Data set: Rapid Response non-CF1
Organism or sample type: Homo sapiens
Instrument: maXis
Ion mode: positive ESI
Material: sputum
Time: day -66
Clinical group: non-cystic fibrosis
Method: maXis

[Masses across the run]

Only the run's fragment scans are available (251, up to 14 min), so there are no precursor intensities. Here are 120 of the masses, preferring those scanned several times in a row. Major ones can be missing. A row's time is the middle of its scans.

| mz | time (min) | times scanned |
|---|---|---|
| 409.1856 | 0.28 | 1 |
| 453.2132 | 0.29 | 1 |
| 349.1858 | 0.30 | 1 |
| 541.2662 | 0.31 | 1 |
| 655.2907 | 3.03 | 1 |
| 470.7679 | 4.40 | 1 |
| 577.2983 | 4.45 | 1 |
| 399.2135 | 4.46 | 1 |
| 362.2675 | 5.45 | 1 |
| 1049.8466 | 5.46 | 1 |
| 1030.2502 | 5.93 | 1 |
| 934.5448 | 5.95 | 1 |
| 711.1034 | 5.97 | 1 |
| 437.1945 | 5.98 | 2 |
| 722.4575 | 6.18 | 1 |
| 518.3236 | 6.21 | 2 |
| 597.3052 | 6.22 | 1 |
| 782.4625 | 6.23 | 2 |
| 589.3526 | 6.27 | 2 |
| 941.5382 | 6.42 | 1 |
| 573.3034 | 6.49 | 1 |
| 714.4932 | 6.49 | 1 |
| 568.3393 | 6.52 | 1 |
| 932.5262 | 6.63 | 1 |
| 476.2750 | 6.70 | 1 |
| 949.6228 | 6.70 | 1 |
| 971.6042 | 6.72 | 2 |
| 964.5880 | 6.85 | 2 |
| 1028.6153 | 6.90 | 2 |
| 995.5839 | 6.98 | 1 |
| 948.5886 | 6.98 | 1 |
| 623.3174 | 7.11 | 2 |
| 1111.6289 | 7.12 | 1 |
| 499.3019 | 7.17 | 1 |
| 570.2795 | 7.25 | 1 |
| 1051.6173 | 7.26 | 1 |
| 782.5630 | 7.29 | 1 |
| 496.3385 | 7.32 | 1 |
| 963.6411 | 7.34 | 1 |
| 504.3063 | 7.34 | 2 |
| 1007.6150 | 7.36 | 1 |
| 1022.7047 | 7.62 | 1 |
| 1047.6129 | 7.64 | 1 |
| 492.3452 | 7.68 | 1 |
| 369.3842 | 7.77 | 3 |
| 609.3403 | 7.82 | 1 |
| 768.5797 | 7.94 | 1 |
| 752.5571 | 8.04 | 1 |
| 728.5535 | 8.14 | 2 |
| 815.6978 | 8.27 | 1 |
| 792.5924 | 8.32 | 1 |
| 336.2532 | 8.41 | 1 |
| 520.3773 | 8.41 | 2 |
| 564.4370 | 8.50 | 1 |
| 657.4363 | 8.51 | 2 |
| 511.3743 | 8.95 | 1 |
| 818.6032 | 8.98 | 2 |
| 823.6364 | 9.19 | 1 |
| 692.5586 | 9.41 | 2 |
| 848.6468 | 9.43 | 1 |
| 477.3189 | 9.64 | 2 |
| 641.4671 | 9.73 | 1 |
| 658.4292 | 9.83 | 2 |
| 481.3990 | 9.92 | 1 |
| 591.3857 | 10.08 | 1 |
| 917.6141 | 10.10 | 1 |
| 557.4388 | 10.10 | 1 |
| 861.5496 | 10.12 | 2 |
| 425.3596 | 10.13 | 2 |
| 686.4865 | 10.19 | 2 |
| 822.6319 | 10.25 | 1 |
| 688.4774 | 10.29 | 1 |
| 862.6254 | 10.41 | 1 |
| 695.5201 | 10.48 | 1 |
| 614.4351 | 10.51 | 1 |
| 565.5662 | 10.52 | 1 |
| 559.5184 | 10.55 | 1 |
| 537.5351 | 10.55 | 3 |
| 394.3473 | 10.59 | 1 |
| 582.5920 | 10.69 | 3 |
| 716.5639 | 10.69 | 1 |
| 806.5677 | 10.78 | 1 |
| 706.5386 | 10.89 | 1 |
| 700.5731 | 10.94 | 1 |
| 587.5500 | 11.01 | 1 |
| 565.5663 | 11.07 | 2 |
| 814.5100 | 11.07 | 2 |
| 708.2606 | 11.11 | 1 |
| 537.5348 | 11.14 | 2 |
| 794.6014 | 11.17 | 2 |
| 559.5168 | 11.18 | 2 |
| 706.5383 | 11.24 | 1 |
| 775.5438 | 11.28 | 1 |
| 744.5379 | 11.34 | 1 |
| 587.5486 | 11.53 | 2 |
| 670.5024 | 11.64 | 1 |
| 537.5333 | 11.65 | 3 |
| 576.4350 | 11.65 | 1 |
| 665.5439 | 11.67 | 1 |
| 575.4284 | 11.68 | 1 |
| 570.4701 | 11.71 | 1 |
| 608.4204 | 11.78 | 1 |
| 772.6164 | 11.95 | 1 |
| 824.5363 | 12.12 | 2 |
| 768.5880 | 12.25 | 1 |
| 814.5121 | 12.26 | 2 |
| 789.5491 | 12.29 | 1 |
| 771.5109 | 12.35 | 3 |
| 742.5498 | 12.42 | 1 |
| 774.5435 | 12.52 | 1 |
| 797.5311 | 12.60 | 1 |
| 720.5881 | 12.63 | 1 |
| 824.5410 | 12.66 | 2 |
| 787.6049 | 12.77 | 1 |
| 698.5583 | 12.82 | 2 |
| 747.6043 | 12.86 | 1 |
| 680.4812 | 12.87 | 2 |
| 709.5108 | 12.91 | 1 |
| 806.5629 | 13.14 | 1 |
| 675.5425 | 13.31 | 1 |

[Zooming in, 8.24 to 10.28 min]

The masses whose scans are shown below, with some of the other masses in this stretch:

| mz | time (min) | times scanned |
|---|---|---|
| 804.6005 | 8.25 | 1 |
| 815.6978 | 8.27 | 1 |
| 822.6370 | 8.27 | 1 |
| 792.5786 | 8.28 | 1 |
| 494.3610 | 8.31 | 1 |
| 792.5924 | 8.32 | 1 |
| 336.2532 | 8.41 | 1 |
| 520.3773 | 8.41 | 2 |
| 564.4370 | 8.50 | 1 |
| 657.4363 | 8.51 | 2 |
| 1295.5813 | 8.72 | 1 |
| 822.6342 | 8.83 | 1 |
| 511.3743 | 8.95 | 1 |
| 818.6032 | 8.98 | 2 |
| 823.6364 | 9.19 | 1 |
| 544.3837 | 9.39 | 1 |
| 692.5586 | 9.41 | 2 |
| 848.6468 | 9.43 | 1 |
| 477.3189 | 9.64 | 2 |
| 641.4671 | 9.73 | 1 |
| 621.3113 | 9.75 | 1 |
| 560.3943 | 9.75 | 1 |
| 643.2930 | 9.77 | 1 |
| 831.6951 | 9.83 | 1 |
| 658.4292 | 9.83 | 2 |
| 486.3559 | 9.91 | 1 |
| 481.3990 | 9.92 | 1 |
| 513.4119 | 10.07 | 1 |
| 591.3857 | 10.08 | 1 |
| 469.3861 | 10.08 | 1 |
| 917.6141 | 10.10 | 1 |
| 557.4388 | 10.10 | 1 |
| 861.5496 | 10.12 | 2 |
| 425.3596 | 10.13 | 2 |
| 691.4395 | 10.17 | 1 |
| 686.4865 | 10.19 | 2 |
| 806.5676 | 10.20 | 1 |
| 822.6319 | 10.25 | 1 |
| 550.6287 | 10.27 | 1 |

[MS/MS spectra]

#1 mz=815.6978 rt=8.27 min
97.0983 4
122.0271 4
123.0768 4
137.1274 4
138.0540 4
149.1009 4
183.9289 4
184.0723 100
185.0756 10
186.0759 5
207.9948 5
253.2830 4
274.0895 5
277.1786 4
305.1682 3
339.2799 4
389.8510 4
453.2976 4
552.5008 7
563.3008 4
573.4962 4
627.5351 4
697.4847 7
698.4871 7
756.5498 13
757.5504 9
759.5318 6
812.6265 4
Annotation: Ion C47H96N2O6P+, likely [M+H]+ of C47H95N2O6P; structure open. Estimated probability 0.84.

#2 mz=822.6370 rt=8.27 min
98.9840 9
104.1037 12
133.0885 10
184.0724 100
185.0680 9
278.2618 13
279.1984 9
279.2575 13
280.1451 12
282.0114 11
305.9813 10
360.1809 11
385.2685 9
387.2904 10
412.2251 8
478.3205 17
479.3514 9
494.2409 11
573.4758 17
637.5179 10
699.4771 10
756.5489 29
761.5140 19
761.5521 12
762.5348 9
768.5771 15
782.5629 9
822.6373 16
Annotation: Tentative composition C48H89NO7P+. Estimated probability 0.64.
Peaks: m/z 822.6373 C48H89NO7P+ (precursor); m/z 768.5771 C48H81O5P+•; m/z 637.5179 C35H74O7P+; m/z 478.3205 C28H47O4P+•; m/z 387.2904 C25H39O3+; m/z 385.2685 C18H42O6P+; m/z 98.9840 H4O4P+

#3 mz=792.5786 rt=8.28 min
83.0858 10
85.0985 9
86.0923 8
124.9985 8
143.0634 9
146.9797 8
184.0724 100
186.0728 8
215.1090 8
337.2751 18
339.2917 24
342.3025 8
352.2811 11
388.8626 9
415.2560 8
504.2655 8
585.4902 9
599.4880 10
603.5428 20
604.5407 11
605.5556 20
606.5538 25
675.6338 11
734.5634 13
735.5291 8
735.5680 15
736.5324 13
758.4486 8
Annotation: Tentative composition C42H83NO10P+. This scan alone may not settle the call. Estimated probability 0.72.
Peaks: m/z 604.5407 C35H75NO4P+; m/z 599.4880 C35H67O7+; m/z 339.2917 C24H37N+•; m/z 83.0858 C6H11+

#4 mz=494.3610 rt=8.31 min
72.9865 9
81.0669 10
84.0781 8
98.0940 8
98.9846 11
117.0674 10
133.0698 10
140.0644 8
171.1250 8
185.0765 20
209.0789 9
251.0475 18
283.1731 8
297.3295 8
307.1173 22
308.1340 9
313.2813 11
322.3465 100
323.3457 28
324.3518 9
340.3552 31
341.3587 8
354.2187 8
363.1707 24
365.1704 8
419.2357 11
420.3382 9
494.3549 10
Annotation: Probably LPE O-20:1, C25H52NO6P, as [M+H]+. Estimated probability 0.75.
Peaks: m/z 494.3549 C25H53NO6P+ (precursor); m/z 340.3552 C22H46NO+; m/z 322.3465 C22H44N+; m/z 98.9846 H4O4P+

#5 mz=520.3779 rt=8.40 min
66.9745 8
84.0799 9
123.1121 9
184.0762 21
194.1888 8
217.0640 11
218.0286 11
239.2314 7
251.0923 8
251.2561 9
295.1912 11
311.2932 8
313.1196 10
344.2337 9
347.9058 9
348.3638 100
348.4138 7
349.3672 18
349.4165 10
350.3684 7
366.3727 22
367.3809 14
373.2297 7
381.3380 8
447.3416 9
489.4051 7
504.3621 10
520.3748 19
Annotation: Tentative composition C27H55NO6P+. Estimated probability 0.60.
Peaks: m/z 520.3748 C27H55NO6P+ (precursor); m/z 381.3380 C24H45O3+; m/z 366.3727 C24H48NO+; m/z 348.3638 C24H46N+; m/z 344.2337 C18H35NO3P+; m/z 311.2932 C20H39O2+; m/z 84.0799 C5H10N+

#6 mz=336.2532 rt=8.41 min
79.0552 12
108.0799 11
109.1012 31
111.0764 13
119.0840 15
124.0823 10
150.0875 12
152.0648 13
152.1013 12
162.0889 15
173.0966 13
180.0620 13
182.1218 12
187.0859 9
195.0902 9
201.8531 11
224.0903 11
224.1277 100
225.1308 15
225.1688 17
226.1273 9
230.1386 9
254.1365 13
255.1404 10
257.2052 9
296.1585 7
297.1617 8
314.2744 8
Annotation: Ion formula C20H34NO3+; adduct and structure open.

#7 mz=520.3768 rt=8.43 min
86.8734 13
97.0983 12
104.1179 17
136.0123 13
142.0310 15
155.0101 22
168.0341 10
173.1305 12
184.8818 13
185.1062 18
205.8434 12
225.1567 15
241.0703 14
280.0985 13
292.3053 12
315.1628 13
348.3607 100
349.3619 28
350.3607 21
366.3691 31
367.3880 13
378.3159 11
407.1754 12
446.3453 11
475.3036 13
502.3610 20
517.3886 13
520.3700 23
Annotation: Tentative composition C27H55NO6P+. This scan alone may not settle the call.

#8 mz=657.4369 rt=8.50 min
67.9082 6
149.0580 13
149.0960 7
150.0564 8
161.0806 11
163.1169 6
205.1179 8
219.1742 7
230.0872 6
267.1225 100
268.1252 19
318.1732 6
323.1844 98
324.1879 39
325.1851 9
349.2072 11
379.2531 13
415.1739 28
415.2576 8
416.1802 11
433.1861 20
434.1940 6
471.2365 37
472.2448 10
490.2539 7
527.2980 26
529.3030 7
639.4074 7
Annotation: Tentatively CC(C)(C)c1cc(CCC(=O)OCC(CO)(CO)COC(=O)CCc2cc(C(C)(C)C)c(O)c(C(C)(C)C)c2)cc(C(C)(C)C)c1O (C39H60O8, [M+H]+). Estimated probability 0.61. Likely class: Benzene and substituted derivatives.
Possible structures for C39H60O8 [M+H]+ (probability): CC(C)(C)c1cc(CCC(=O)OCC(CO)(CO)COC(=O)CCc2cc(C(C)(C)C)c(O)c(C(C)(C)C)c2)cc(C(C)(C)C)c1O (61%); CC(C)(C)c1cc(CCC(=O)OCC(C)(COC(=O)CCc2cc(C(C)(C)C)c(O)c(C(C)(C)C)c2)C(O)O)cc(C(C)(C)C)c1O (7%); none of these (32%)
Peaks: m/z 527.2980 C31H43O7+; m/z 472.2448 C27H36O7+•; m/z 471.2365 C27H35O7+; m/z 433.1861 C23H29O8+; m/z 415.1739 C23H27O7+; m/z 325.1851 C14H29O8+; m/z 323.1844 C18H27O5+; m/z 267.1225 C14H19O5+; m/z 219.1742 C15H23O+; m/z 161.0806 C7H13O4+; m/z 149.0960 C10H13O+

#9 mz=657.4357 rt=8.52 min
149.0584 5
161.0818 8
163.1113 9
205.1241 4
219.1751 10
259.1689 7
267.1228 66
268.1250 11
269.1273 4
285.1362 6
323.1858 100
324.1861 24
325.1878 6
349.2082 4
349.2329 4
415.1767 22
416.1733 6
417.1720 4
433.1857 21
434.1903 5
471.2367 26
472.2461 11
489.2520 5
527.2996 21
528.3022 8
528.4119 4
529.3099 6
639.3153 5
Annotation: Tentatively CC(C)(C)c1cc(CCC(=O)OCC(CO)(CO)COC(=O)CCc2cc(C(C)(C)C)c(O)c(C(C)(C)C)c2)cc(C(C)(C)C)c1O (C39H60O8, [M+H]+). Estimated probability 0.63. Likely class: Benzene and substituted derivatives.
Possible structures for C39H60O8 [M+H]+ (probability): CC(C)(C)c1cc(CCC(=O)OCC(CO)(CO)COC(=O)CCc2cc(C(C)(C)C)c(O)c(C(C)(C)C)c2)cc(C(C)(C)C)c1O (63%); CC(C)(C)c1cc(CCC(=O)OCC(C)(COC(=O)CCc2cc(C(C)(C)C)c(O)c(C(C)(C)C)c2)C(O)O)cc(C(C)(C)C)c1O (7%); none of these (30%)
Peaks: m/z 527.2996 C31H43O7+; m/z 472.2461 C27H36O7+•; m/z 471.2367 C27H35O7+; m/z 433.1857 C23H29O8+; m/z 415.1767 C23H27O7+; m/z 324.1861 C25H24+•; m/z 323.1858 C18H27O5+; m/z 267.1228 C14H19O5+; m/z 259.1689 C17H23O2+; m/z 219.1751 C15H23O+; m/z 163.1113 C11H15O+

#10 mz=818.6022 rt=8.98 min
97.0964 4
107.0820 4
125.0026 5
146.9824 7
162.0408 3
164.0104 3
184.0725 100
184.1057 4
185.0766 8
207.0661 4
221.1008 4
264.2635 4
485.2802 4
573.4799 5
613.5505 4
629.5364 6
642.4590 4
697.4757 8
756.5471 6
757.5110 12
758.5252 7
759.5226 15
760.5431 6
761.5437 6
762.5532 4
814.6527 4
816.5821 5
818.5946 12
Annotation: Ion C48H85NO7P+, likely [M+H]+ of C48H84NO7P; structure open. Estimated probability 0.75. Likely class: Glycerophospholipids.
Peaks: m/z 761.5437 C45H78O7P+ (loss of C3H7N)

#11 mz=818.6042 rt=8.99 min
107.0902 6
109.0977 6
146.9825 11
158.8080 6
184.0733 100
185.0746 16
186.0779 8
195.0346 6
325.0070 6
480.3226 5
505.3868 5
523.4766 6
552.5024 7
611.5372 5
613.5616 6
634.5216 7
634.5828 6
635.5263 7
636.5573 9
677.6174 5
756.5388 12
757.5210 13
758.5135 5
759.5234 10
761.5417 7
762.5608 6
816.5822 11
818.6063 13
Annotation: Probably PC O-40:7, C48H84NO7P, as [M+H]+. Estimated probability 0.75.
Peaks: m/z 818.6063 C48H85NO7P+ (precursor); m/z 611.5372 C41H71O3+; m/z 480.3226 C27H47NO4P+

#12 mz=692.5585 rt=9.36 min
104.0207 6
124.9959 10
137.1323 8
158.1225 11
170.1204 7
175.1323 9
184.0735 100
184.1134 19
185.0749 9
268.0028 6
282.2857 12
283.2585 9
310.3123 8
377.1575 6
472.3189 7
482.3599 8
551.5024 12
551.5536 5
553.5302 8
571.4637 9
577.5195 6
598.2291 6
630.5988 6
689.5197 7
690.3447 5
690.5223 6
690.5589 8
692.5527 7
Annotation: Probably PC O-30:0, C38H78NO7P, as [M+H]+. Estimated probability 0.75.
Peaks: m/z 692.5527 C38H79NO7P+ (precursor); m/z 577.5195 C37H69O4+; m/z 551.5024 C35H67O4+; m/z 482.3599 C24H53NO6P+; m/z 175.1323 C9H19O3+; m/z 137.1323 C10H17+

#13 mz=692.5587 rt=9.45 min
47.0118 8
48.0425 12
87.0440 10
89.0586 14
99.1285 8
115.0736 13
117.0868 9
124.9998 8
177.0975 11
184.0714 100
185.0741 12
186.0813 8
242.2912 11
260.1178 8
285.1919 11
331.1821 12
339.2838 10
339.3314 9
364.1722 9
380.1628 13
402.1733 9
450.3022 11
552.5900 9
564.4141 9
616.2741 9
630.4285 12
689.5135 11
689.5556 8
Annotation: Tentative composition C38H79NO7P+.

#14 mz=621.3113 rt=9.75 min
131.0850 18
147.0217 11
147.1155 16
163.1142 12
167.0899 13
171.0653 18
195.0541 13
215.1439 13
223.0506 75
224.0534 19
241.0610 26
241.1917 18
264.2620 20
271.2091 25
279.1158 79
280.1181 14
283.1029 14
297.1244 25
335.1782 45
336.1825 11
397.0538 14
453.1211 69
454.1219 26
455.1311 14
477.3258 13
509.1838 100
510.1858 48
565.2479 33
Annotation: Ion C33H51O7P2+, likely [M+H]+ of C33H50O7P2; structure open. Estimated probability 0.93.
Possible structures for C33H50O7P2 [M+H]+ (probability): CC(C)(C)c1ccc(OP2OCC3(CO2)COP(=O)(Oc2ccc(C(C)(C)C)cc2C(C)(C)C)OC3)c(C(C)(C)C)c1 (45%); none of these (55%)
Peaks: m/z 565.2479 C29H43O7P2+ (loss of C4H8); m/z 509.1838 C25H35O7P2+; m/z 453.1211 C21H27O7P2+; m/z 297.1244 C15H22O4P+; m/z 241.0610 C11H14O4P+; m/z 223.0506 C11H12O3P+; m/z 215.1439 C15H19O+; m/z 171.0653 C8H11O4+; m/z 131.0850 C10H11+

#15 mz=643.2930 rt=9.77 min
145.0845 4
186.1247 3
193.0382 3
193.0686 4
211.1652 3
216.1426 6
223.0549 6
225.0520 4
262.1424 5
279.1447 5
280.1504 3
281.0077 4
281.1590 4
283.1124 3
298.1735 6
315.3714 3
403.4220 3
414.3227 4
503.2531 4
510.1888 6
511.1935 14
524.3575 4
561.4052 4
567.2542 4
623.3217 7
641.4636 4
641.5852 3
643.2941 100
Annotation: Comes out with scan 14, and the two masses fit one molecule, C33H50O7P2, as [M+H]+ there and [M+Na]+ here. So this ion is probably C33H50NaO7P2+.

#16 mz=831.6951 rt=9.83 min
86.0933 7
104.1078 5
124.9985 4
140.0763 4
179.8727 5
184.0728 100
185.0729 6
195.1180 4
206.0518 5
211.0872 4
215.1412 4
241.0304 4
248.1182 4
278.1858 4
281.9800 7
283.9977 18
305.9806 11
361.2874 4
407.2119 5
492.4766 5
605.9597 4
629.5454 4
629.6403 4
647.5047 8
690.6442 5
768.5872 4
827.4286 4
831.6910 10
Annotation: Tentative composition C47H96N2O7P+. Estimated probability 0.58.
Peaks: m/z 831.6910 C47H96N2O7P+ (precursor); m/z 492.4766 C32H62NO2+; m/z 124.9985 C4HN2O3+

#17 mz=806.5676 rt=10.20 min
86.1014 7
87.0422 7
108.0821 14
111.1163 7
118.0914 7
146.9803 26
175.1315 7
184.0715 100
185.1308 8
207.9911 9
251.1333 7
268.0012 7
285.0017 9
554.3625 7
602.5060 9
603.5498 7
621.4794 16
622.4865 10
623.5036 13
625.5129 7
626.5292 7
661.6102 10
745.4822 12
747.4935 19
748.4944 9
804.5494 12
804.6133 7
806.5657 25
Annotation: Tentative composition C46H81NO8P+.

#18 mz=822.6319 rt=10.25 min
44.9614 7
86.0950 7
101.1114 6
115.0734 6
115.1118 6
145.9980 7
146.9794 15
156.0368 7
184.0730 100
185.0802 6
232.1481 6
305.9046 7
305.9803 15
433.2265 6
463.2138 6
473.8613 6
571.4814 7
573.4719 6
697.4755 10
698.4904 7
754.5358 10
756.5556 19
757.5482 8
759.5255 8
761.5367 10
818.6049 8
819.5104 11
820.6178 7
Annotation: Ion C48H89NO7P+, likely [M+H]+ of C48H88NO7P; structure open. Estimated probability 0.73.
Peaks: m/z 571.4814 C34H68O4P+; m/z 185.0802 C9H13O4+; m/z 115.1118 C7H15O+

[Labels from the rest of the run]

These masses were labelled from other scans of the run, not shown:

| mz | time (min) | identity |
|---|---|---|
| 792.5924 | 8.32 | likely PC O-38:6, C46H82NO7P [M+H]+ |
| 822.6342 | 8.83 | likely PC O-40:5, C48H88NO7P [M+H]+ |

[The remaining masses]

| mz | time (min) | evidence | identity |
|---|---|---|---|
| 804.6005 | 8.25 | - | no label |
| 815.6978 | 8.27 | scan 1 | probably C47H95N2O6P [M+H]+ |
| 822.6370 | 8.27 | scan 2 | tentatively C48H89NO7P+ |
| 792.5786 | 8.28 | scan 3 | tentatively C42H83NO10P+ |
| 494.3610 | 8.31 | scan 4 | likely LPE O-20:1, C25H52NO6P [M+H]+ |
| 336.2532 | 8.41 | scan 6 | probably C20H34NO3+ |
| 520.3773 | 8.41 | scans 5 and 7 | tentatively C27H55NO6P+ |
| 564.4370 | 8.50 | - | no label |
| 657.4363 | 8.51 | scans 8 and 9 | tentatively CC(C)(C)c1cc(CCC(=O)OCC(CO)(CO)COC(=O)CCc2cc(C(C)(C)C)c(O)c(C(C)(C)C)c2)cc(C(C)(C)C)c1O, C39H60O8 [M+H]+, usually a lab contaminant |
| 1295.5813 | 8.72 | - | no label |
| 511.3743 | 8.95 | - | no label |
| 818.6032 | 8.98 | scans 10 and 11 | likely PC O-40:7, C48H84NO7P [M+H]+ |
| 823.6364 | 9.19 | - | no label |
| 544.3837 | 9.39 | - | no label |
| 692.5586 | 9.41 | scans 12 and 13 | likely PC O-30:0, C38H78NO7P [M+H]+ |
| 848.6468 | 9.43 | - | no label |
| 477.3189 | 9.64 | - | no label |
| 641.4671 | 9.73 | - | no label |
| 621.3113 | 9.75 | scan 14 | probably C33H50O7P2 [M+H]+ |
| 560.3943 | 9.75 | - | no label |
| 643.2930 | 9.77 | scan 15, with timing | probably [M+Na]+ of the molecule that gives 621.3113 (C33H50O7P2) |
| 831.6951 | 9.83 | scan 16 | tentatively C47H96N2O7P+ |
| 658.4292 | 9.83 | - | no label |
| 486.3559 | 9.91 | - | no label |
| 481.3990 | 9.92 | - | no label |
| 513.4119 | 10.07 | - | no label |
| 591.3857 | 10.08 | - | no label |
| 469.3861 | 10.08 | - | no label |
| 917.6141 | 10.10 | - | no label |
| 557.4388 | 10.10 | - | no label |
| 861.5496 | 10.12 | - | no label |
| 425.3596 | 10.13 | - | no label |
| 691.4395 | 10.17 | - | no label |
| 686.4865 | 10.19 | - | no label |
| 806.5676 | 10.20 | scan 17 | tentatively C46H81NO8P+ |
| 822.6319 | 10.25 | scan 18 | probably C48H88NO7P [M+H]+ |
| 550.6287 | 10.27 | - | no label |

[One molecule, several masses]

- At 9.75 min, 2 masses probably come from one molecule, C33H50O7P2: 621.3113 [M+H]+ and 643.2930 [M+Na]+.